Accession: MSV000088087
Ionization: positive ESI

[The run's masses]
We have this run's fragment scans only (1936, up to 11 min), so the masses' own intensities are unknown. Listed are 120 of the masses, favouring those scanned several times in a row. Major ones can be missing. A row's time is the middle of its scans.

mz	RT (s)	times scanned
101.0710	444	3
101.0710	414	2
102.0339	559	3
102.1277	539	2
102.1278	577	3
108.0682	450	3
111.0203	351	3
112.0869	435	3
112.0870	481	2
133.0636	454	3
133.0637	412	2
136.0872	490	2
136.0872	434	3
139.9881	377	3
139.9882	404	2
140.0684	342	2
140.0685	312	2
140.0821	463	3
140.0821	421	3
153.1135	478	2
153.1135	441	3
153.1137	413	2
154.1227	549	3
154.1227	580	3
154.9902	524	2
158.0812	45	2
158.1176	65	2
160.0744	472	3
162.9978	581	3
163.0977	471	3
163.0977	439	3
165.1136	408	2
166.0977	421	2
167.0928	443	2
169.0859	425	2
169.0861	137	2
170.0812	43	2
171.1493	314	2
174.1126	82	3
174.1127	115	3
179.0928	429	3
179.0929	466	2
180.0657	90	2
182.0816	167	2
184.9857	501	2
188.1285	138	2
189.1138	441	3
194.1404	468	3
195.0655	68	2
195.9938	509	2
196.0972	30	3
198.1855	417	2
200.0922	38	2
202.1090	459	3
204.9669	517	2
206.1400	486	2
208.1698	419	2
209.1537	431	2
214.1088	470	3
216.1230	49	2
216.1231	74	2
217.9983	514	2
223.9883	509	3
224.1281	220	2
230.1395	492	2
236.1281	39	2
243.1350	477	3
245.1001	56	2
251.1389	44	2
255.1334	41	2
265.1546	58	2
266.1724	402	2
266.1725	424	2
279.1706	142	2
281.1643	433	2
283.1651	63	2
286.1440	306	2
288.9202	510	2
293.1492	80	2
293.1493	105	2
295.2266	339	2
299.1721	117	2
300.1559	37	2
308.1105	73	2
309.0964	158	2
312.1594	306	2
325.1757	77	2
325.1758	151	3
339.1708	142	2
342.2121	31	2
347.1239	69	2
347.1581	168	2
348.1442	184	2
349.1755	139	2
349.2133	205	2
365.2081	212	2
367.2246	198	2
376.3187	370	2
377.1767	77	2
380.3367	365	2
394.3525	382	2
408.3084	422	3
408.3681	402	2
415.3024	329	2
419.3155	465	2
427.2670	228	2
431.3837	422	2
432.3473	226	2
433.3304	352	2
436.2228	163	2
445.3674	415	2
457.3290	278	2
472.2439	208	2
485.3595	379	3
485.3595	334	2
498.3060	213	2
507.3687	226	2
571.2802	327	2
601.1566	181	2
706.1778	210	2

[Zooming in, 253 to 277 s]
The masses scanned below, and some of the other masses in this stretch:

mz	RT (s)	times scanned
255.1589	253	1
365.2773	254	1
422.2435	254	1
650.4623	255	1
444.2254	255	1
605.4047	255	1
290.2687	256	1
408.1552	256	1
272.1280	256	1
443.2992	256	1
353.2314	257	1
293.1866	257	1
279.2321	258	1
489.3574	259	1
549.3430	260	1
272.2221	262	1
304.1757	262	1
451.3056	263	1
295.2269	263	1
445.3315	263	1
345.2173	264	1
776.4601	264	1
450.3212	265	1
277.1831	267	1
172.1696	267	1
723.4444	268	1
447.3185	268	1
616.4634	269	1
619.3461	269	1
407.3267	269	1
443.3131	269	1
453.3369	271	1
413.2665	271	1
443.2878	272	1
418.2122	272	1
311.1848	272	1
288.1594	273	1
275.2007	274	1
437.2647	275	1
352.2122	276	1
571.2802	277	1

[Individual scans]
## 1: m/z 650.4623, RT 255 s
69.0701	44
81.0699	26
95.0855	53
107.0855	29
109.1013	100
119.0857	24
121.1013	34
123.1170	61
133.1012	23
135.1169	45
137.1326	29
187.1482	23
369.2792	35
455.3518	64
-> Ion C37H64NO8+, likely [M+NH4]+ of C37H60O8; structure open. (p = 0.82). Likely class: Prenol lipids.
Fragment ions: 455.3518 C30H47O3+ loss of C7H17NO5 | 369.2792 C25H37O2+ | 187.1482 C14H19+ | 137.1326 C10H17+ | 135.1169 C10H15+ | 133.1012 C10H13+ | 123.1170 C9H15+ | 121.1013 C9H13+ | 119.0857 C9H11+ | 109.1013 C8H13+ | 107.0855 C8H11+ | 95.0855 C7H11+ | 81.0699 C6H9+ | 69.0701 C5H9+

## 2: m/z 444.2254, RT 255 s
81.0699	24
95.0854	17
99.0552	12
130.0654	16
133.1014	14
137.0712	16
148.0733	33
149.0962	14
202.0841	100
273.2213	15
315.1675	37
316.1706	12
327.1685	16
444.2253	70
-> Tentative composition C25H31N3NaO3+. A better scan would help confirm this. (p = 0.87).
Fragment ions: 444.2253 precursor | 327.1685 C17H24N2NaO3+ loss of C8H7N | 315.1675 C16H24N2NaO3+ loss of C9H7N | 273.2213 C19H29O+ loss of C6H2N3NaO2 | 202.0841 C10H13NNaO2+ | 149.0962 C10H13O+ | 148.0733 C7H11NNaO+ | 137.0712 C7H9N2O+ | 133.1014 C10H13+ | 130.0654 C9H8N+ | 99.0552 C4H7N2O+ | 95.0854 C7H11+ | 81.0699 C6H9+

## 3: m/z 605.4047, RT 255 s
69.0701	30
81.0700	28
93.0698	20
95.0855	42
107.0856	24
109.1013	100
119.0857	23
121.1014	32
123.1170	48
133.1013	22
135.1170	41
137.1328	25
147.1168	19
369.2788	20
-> Ion C35H57O8+, likely [M+H]+ of C35H56O8; structure open. (p = 0.94).
Fragment ions: 369.2788 C25H37O2+ | 147.1168 C11H15+ | 137.1328 C10H17+ | 135.1170 C10H15+ | 133.1013 C10H13+ | 123.1170 C9H15+ | 121.1014 C9H13+ | 119.0857 C9H11+ | 109.1013 C8H13+ | 107.0856 C8H11+ | 95.0855 C7H11+ | 93.0698 C7H9+ | 81.0700 C6H9+ | 69.0701 C5H9+

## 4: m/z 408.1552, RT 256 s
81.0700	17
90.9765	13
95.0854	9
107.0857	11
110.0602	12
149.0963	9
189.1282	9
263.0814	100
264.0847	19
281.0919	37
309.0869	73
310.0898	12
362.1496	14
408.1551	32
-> Ion C22H22N3O5+, likely [M+H]+ of C22H21N3O5; structure open. (p = 0.87).
Fragment ions: 408.1551 precursor | 362.1496 C21H20N3O3+ loss of CH2O2 | 309.0869 C17H13N2O4+ loss of C5H9NO | 281.0919 C16H13N2O3+ loss of C6H9NO2 | 263.0814 C16H11N2O2+ loss of C6H11NO3 | 189.1282 C13H17O+ | 149.0963 C10H13O+ | 110.0602 C6H8NO+ | 107.0857 C8H11+ | 95.0854 C7H11+ | 81.0700 C6H9+
Structure candidates for C22H21N3O5 [M+H]+, most likely first: CC(C)C(NC(=O)c1cc2c([nH]c3ccccc32)c(-c2ccc(CO)o2)n1)C(=O)O (in silico) 0.23 | not listed 0.77

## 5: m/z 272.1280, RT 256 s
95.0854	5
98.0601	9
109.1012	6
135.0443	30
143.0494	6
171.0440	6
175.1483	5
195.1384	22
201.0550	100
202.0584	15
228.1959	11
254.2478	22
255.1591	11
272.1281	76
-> Composition C16H18NO3+; not identified further. (p = 1.00). Likely class: Benzodioxoles.
Fragment ions: 272.1281 precursor | 201.0550 C12H9O3+ loss of C4H9N | 171.0440 C11H7O2+ loss of C5H11NO | 143.0494 C10H7O+ loss of C6H11NO2 | 135.0443 C8H7O2+ loss of C8H11NO | 109.1012 C8H13+ loss of C8H5NO3 | 98.0601 C5H8NO+ loss of C11H10O2 | 95.0854 C7H11+ loss of C9H7NO3

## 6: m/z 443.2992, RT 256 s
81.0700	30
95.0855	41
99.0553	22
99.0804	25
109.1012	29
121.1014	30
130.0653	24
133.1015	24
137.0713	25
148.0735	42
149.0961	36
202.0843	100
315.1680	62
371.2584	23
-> Small ions: 149.0961 C10H13O+, 137.0713 C7H9N2O+, 133.1015 C10H13+, 130.0653 C9H8N+, 121.1014 C9H13+, 109.1012 C8H13+, 99.0804 C6H11O+, 99.0553 C4H7N2O+, 95.0855 C7H11+, 81.0700 C6H9+.

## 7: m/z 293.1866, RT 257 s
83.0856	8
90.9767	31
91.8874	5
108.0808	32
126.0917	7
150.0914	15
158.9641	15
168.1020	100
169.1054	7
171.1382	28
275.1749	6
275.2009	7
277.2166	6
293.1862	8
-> Composition C16H25N2O3+; not identified further. (p = 0.98).
Fragment ions: 293.1862 precursor | 275.1749 C16H23N2O2+ loss of H2O | 171.1382 C10H19O2+ loss of C6H6N2O | 168.1020 C9H14NO2+ loss of C7H11NO | 150.0914 C9H12NO+ loss of C7H13NO2 | 126.0917 C7H12NO+ loss of C9H13NO2 | 108.0808 C7H10N+ loss of C9H15NO3 | 83.0856 C6H11+

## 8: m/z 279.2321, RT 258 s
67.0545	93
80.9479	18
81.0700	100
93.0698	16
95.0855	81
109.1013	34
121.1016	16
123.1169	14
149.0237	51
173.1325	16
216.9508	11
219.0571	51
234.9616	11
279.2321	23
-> Composition C18H31O2+; not identified further. (p = 1.00). Likely class: Fatty Acyls.
Fragment ions: 279.2321 precursor | 123.1169 C9H15+ loss of C9H16O2 | 121.1016 C9H13+ loss of C9H18O2 | 109.1013 C8H13+ loss of C10H18O2 | 95.0855 C7H11+ loss of C11H20O2 | 93.0698 C7H9+ loss of C11H22O2 | 81.0700 C6H9+ loss of C12H22O2 | 67.0545 C5H7+

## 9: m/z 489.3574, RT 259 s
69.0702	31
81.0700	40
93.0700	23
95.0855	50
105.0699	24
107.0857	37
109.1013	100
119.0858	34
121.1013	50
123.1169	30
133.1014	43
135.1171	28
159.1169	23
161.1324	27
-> Composition C30H49O5+; not identified further. (p = 1.00). Likely class: Prenol lipids.
Fragment ions: 161.1324 C12H17+ | 159.1169 C12H15+ | 135.1171 C10H15+ | 133.1014 C10H13+ | 123.1169 C9H15+ | 121.1013 C9H13+ | 119.0858 C9H11+ | 109.1013 C8H13+ | 107.0857 C8H11+ | 105.0699 C8H9+ | 95.0855 C7H11+ | 93.0700 C7H9+ | 81.0700 C6H9+ | 69.0702 C5H9+

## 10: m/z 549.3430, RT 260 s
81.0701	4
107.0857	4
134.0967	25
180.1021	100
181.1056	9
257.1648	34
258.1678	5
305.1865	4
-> Small ions: 134.0967 C9H12N+. Candidate ion formulas, none certain: C32H45N4O4+ 0.08.

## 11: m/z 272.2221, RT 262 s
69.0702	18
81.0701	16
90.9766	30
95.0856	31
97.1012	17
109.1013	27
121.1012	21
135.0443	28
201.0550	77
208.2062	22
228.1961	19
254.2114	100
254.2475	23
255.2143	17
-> Ion C15H30NO3+, likely [M+H]+ of C15H29NO3; structure open. (p = 0.79).
Fragment ions: 254.2114 C15H28NO2+ loss of H2O | 228.1961 C13H26NO2+ loss of C2H4O | 208.2062 C14H26N+ loss of CH2O2 + H2O | 121.1012 C9H13+ | 109.1013 C8H13+ loss of C7H17NO3 | 97.1012 C7H13+ loss of C8H17NO3 | 95.0856 C7H11+ loss of C8H19NO3 | 81.0701 C6H9+ loss of C9H21NO3 | 69.0702 C5H9+

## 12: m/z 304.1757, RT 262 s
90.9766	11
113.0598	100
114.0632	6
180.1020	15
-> Tentatively C=C(C)C(=O)OCCOCCOCCOC(=O)C(=C)C (C14H22O6, [M+NH4]+). (p = 0.51). Likely class: Carboxylic acids and derivatives.
Fragment ions: 113.0598 C6H9O2+ loss of C8H17NO4
Structure candidates for C14H22O6 [M+NH4]+, most likely first: C=C(C)C(=O)OCCOCCOCCOC(=O)C(=C)C 0.51 | C=C(C)C(=O)OC(C)OC(C)OC(C)OC(=O)C(=C)C 0.03 | not listed 0.46

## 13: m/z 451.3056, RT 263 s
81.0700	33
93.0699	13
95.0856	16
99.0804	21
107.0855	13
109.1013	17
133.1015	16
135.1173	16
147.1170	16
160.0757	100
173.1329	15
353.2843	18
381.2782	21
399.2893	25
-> Small ions: 173.1329 C13H17+, 147.1170 C11H15+, 135.1173 C10H15+, 133.1015 C10H13+, 109.1013 C8H13+, 107.0855 C8H11+, 99.0804 C6H11O+, 95.0856 C7H11+, 93.0699 C7H9+, 81.0700 C6H9+.

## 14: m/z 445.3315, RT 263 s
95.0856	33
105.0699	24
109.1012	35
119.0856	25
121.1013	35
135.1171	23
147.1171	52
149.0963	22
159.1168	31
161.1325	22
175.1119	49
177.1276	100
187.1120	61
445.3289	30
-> Ion C28H45O4+, likely [M+H]+ of C28H44O4; structure open. (p = 0.85).
Fragment ions: 445.3289 precursor | 187.1120 C13H15O+ | 177.1276 C12H17O+ | 175.1119 C12H15O+ | 161.1325 C12H17+ | 159.1168 C12H15+ | 149.0963 C10H13O+ | 147.1171 C11H15+ | 135.1171 C10H15+ | 121.1013 C9H13+ | 119.0856 C9H11+ | 109.1012 C8H13+ | 105.0699 C8H9+ | 95.0856 C7H11+

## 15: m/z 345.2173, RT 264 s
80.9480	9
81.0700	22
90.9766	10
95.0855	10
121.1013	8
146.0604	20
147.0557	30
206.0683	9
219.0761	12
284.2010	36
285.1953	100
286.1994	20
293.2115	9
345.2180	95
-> Ion C20H29N2O3+, likely [M+H]+ of C20H28N2O3; structure open. A better scan would help confirm this. (p = 0.80).
Fragment ions: 345.2180 precursor | 284.2010 C19H26NO+ loss of CH3NO2 | 219.0761 C11H11N2O3+ loss of C9H18 | 147.0557 C8H7N2O+ loss of C12H22O2 | 146.0604 C9H8NO+ loss of C11H21NO2 | 121.1013 C9H13+ | 95.0855 C7H11+ | 81.0700 C6H9+

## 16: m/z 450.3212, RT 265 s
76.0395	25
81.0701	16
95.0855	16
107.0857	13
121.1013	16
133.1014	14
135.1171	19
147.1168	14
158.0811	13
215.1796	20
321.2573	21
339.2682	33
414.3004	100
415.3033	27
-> [M+H]+ of C26H43NO5. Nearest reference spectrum Glycoursodeoxycholic acid, CC(CCC(=O)NCC(=O)O)C1CCC2C3C(O)CC4CC(O)CCC4(C)C3CCC12C; the fit is partial, so an isomer is as likely. Alternative with the same formula: glycodeoxycholic acid (CC(CCC(=O)NCC(=O)O)C1CCC2C3CCC4CC(O)CCC4(C)C3CC(O)C12C). Class: Lipids and lipid-like molecules > Steroids and steroid derivatives.
Fragment ions: 414.3004 C26H40NO3+ loss of 2 H2O | 339.2682 C24H35O+ | 321.2573 C24H33+ | 215.1796 C16H23+ | 158.0811 C7H12NO3+ | 147.1168 C11H15+ | 135.1171 C10H15+ | 133.1014 C10H13+ | 121.1013 C9H13+ | 107.0857 C8H11+ | 95.0855 C7H11+ | 81.0701 C6H9+ | 76.0395 C2H6NO2+

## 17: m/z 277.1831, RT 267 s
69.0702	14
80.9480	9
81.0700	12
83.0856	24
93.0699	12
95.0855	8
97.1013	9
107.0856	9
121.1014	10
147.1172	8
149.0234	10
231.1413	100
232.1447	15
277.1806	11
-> Ion C14H29O3S+, likely [M+H]+ of C14H28O3S; structure open. (p = 0.77).
Fragment ions: 277.1806 precursor | 231.1413 C12H23O2S+ loss of C2H6O | 147.1172 C11H15+ | 121.1014 C9H13+ | 107.0856 C8H11+ | 97.1013 C7H13+ loss of C7H16O3S | 95.0855 C7H11+ | 93.0699 C7H9+ | 83.0856 C6H11+ loss of C8H18O3S | 81.0700 C6H9+ | 69.0702 C5H9+

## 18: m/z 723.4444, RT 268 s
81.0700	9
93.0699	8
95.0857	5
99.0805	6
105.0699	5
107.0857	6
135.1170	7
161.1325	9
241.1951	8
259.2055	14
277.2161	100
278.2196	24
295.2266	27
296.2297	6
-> Small ions: 161.1325 C12H17+, 135.1170 C10H15+, 107.0857 C8H11+, 105.0699 C8H9+, 99.0805 C6H11O+, 95.0857 C7H11+, 93.0699 C7H9+, 81.0700 C6H9+.

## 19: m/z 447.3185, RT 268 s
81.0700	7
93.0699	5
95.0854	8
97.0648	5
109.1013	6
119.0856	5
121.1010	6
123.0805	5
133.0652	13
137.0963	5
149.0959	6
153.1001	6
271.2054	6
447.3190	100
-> Tentative composition C24H44N2NaO4+. This ion alone may not settle the call. (p = 0.64).
Fragment ions: 447.3190 precursor | 153.1001 C6H14N2NaO+ | 149.0959 C10H13O+ | 137.0963 C9H13O+ | 133.0652 C9H9O+ | 123.0805 C8H11O+ | 121.1010 C9H13+ | 119.0856 C9H11+ | 109.1013 C8H13+ | 97.0648 C6H9O+ | 95.0854 C7H11+ | 93.0699 C7H9+ | 81.0700 C6H9+

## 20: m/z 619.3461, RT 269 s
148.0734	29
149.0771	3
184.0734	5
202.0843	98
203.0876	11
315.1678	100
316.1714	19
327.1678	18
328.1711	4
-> Likely Stercobilinogen, CCC1C(=O)NC(Cc2[nH]c(Cc3[nH]c(CC4NC(=O)C(C)C4CC)c(C)c3CCC(=O)O)c(CCC(=O)O)c2C)C1C (C33H48N4O6, [M+Na]+). (p = 0.77).
Fragment ions: 202.0843 C10H13NNaO2+ | 148.0734 C7H11NNaO+
Structure candidates for C33H48N4O6 [M+Na]+, most likely first: Stercobilinogen, CCC1C(=O)NC(Cc2[nH]c(Cc3[nH]c(CC4NC(=O)C(C)C4CC)c(C)c3CCC(=O)O)c(CCC(=O)O)c2C)C1C 0.77 | not listed 0.23

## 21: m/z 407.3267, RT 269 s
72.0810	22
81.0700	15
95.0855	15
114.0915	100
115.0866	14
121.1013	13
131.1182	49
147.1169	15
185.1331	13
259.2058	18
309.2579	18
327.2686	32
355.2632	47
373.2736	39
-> Composition C24H43N2O3+; not identified further. A better scan would help confirm this. (p = 0.90).
Fragment ions: 327.2686 C23H35O+ | 309.2579 C23H33+ | 259.2058 C18H27O+ loss of C6H16N2O2 | 185.1331 C14H17+ | 147.1169 C11H15+ | 131.1182 C6H15N2O+ | 121.1013 C9H13+ | 115.0866 C5H11N2O+ | 114.0915 C6H12NO+ | 95.0855 C7H11+ | 81.0700 C6H9+ | 72.0810 C4H10N+

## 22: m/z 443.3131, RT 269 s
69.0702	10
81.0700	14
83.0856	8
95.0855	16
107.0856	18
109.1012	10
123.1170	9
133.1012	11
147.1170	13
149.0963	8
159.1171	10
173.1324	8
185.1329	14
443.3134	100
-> Tentative composition C26H44NaO4+. (p = 0.68).
Fragment ions: 443.3134 precursor | 185.1329 C14H17+ | 173.1324 C13H17+ | 159.1171 C12H15+ | 149.0963 C10H13O+ | 147.1170 C11H15+ | 133.1012 C10H13+ | 123.1170 C9H15+ | 109.1012 C8H13+ | 107.0856 C8H11+ | 95.0855 C7H11+ | 83.0856 C6H11+ | 81.0700 C6H9+ | 69.0702 C5H9+
Structure candidates for C26H44O4 [M+Na]+, most likely first: Obeticholic acid, CCC1C(O)C2C3CCC(C(C)CCC(=O)O)C3(C)CCC2C2(C)CCC(O)CC12 0.24 | not listed 0.76

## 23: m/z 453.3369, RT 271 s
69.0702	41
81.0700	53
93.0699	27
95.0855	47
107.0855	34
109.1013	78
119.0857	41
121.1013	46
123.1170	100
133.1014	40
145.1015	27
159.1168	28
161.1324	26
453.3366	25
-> Composition C30H45O3+; not identified further. (p = 1.00). Likely class: Prenol lipids.
Fragment ions: 453.3366 precursor | 161.1324 C12H17+ | 159.1168 C12H15+ | 145.1015 C11H13+ | 133.1014 C10H13+ | 123.1170 C9H15+ | 121.1013 C9H13+ | 119.0857 C9H11+ | 109.1013 C8H13+ | 107.0855 C8H11+ | 95.0855 C7H11+ | 93.0699 C7H9+ | 81.0700 C6H9+ | 69.0702 C5H9+

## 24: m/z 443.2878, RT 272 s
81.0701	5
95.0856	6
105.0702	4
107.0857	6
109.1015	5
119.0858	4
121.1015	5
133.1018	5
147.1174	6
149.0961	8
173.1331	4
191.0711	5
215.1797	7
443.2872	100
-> Tentative composition C24H40N2NaO4+. This ion alone may not settle the call. (p = 0.83).
Fragment ions: 443.2872 precursor | 215.1797 C16H23+ | 191.0711 C11H11O3+ | 173.1331 C13H17+ | 149.0961 C10H13O+ | 147.1174 C11H15+ | 133.1018 C10H13+ | 121.1015 C9H13+ | 119.0858 C9H11+ | 109.1015 C8H13+ | 107.0857 C8H11+ | 105.0702 C8H9+ | 95.0856 C7H11+ | 81.0701 C6H9+

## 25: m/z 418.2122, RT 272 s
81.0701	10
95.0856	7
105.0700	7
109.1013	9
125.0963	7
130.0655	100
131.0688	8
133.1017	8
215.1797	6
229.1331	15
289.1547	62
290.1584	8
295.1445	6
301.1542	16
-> Ion C25H28N3O3+, likely [M+H]+ of C25H27N3O3; structure open. (p = 0.83).
Fragment ions: 301.1542 C17H21N2O3+ loss of C8H7N | 295.1445 C18H19N2O2+ loss of C7H9NO | 289.1547 C16H21N2O3+ loss of C9H7N | 229.1331 C14H17N2O+ loss of C11H11NO2 | 215.1797 C16H23+ | 133.1017 C10H13+ | 130.0655 C9H8N+ | 125.0963 C8H13O+ | 109.1013 C8H13+ | 105.0700 C8H9+ | 95.0856 C7H11+ | 81.0701 C6H9+

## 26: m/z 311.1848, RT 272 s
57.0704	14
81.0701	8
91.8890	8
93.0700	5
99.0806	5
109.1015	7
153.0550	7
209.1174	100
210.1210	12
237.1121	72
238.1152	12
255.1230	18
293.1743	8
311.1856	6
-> Tentative composition C17H27O5+. (p = 0.83).
Fragment ions: 311.1856 precursor | 293.1743 C17H25O4+ loss of H2O | 255.1230 C13H19O5+ loss of C4H8 | 237.1121 C13H17O4+ loss of C4H10O | 209.1174 C12H17O3+ loss of C5H10O2 | 153.0550 C8H9O3+ loss of C9H18O2 | 109.1015 C8H13+ | 99.0806 C6H11O+ | 93.0700 C7H9+ | 81.0701 C6H9+ | 57.0704 C4H9+

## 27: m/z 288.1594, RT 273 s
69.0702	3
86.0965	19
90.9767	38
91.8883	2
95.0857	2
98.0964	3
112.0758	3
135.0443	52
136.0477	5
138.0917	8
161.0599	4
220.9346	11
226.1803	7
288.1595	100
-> Likely Piperanine, O=C(C=CCCc1ccc2c(c1)OCO2)N1CCCCC1 (C17H21NO3, [M+H]+). (p = 0.85). Likely class: Benzodioxoles.
Fragment ions: 288.1595 precursor | 161.0599 C10H9O2+ loss of C7H13NO | 138.0917 C8H12NO+ (*C=CC(=O)N1CCCCC1) | 135.0443 C8H7O2+ methylenedioxybenzyl or methoxybenzoyl | 112.0758 C6H10NO+ (*C(=O)N1CCCCC1) | 98.0964 C6H12N+ loss of C11H10O3 | 95.0857 C7H11+ loss of C10H11NO3 | 86.0965 C5H12N+ (*N1CCCCC1) | 69.0702 C5H9+
Structure candidates for C17H21NO3 [M+H]+, most likely first: Piperanine, O=C(C=CCCc1ccc2c(c1)OCO2)N1CCCCC1 0.85 | not listed 0.15

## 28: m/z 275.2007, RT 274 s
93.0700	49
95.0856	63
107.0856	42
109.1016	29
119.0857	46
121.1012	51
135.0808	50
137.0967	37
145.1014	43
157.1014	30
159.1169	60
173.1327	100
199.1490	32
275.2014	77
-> Composition C18H27O2+; not identified further. (p = 1.00). Likely class: Prenol lipids.
Fragment ions: 275.2014 precursor | 199.1490 C15H19+ loss of C3H8O2 | 173.1327 C13H17+ loss of C5H10O2 | 159.1169 C12H15+ loss of C6H12O2 | 157.1014 C12H13+ loss of C6H14O2 | 145.1014 C11H13+ loss of C7H14O2 | 137.0967 C9H13O+ loss of C9H14O | 135.0808 C9H11O+ loss of C9H16O | 121.1012 C9H13+ loss of C9H14O2 | 119.0857 C9H11+ loss of C9H16O2 | 109.1016 C8H13+ loss of C10H14O2 | 107.0856 C8H11+ loss of C10H16O2 | 95.0856 C7H11+ loss of C11H16O2 | 93.0700 C7H9+ loss of C11H18O2

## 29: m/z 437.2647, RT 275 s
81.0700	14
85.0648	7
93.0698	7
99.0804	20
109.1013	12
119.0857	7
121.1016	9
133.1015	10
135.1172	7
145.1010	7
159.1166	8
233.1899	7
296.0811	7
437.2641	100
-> Small ions: 159.1166 C12H15+, 145.1010 C11H13+, 135.1172 C10H15+, 133.1015 C10H13+, 121.1016 C9H13+, 119.0857 C9H11+, 109.1013 C8H13+, 99.0804 C6H11O+, 93.0698 C7H9+, 85.0648 C5H9O+, 81.0700 C6H9+. Candidate ion formulas, none certain: C23H37N2O6+ 0.45.

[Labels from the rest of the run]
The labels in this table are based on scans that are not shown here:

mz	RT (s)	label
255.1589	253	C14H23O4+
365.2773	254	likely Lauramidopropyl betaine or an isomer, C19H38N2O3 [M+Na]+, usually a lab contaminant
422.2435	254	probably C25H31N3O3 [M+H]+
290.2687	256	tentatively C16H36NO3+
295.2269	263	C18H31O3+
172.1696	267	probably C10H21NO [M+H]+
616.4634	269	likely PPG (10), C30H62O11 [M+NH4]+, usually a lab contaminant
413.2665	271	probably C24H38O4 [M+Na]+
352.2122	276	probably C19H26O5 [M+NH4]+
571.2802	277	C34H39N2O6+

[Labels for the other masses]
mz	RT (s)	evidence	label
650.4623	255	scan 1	probably C37H60O8 [M+NH4]+
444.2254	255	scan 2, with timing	probably [M+Na]+ of the molecule that gives 422.2435 (C25H31N3O3)
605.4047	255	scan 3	probably C35H56O8 [M+H]+
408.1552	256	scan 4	probably C22H21N3O5 [M+H]+
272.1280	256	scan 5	C16H18NO3+
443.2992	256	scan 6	unknown
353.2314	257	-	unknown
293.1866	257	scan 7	C16H25N2O3+
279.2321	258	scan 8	C18H31O2+
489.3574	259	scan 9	C30H49O5+
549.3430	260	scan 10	unknown
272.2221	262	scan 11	probably C15H29NO3 [M+H]+
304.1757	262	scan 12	tentatively C=C(C)C(=O)OCCOCCOCCOC(=O)C(=C)C, C14H22O6 [M+NH4]+, usually a lab contaminant
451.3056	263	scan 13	unknown
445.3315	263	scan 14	probably C28H44O4 [M+H]+
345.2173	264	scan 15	probably C20H28N2O3 [M+H]+
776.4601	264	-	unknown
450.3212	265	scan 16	tentatively Glycoursodeoxycholic acid or an isomer, C26H43NO5 [M+H]+
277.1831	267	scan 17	probably C14H28O3S [M+H]+
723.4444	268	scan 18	unknown
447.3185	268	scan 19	tentatively C24H44N2NaO4+
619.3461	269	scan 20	likely Stercobilinogen, C33H48N4O6 [M+Na]+
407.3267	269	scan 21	probably C24H43N2O3+
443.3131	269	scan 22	tentatively C26H44NaO4+
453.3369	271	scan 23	C30H45O3+
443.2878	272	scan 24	tentatively C24H40N2NaO4+
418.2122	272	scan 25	probably C25H27N3O3 [M+H]+
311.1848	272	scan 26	tentatively C17H27O5+
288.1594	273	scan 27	likely Piperanine, C17H21NO3 [M+H]+
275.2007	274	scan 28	C18H27O2+
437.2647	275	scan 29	unknown

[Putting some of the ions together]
- At 254 s, 2 masses probably come from one molecule, C25H31N3O3: 422.2435 [M+H]+ and 444.2254 [M+Na]+.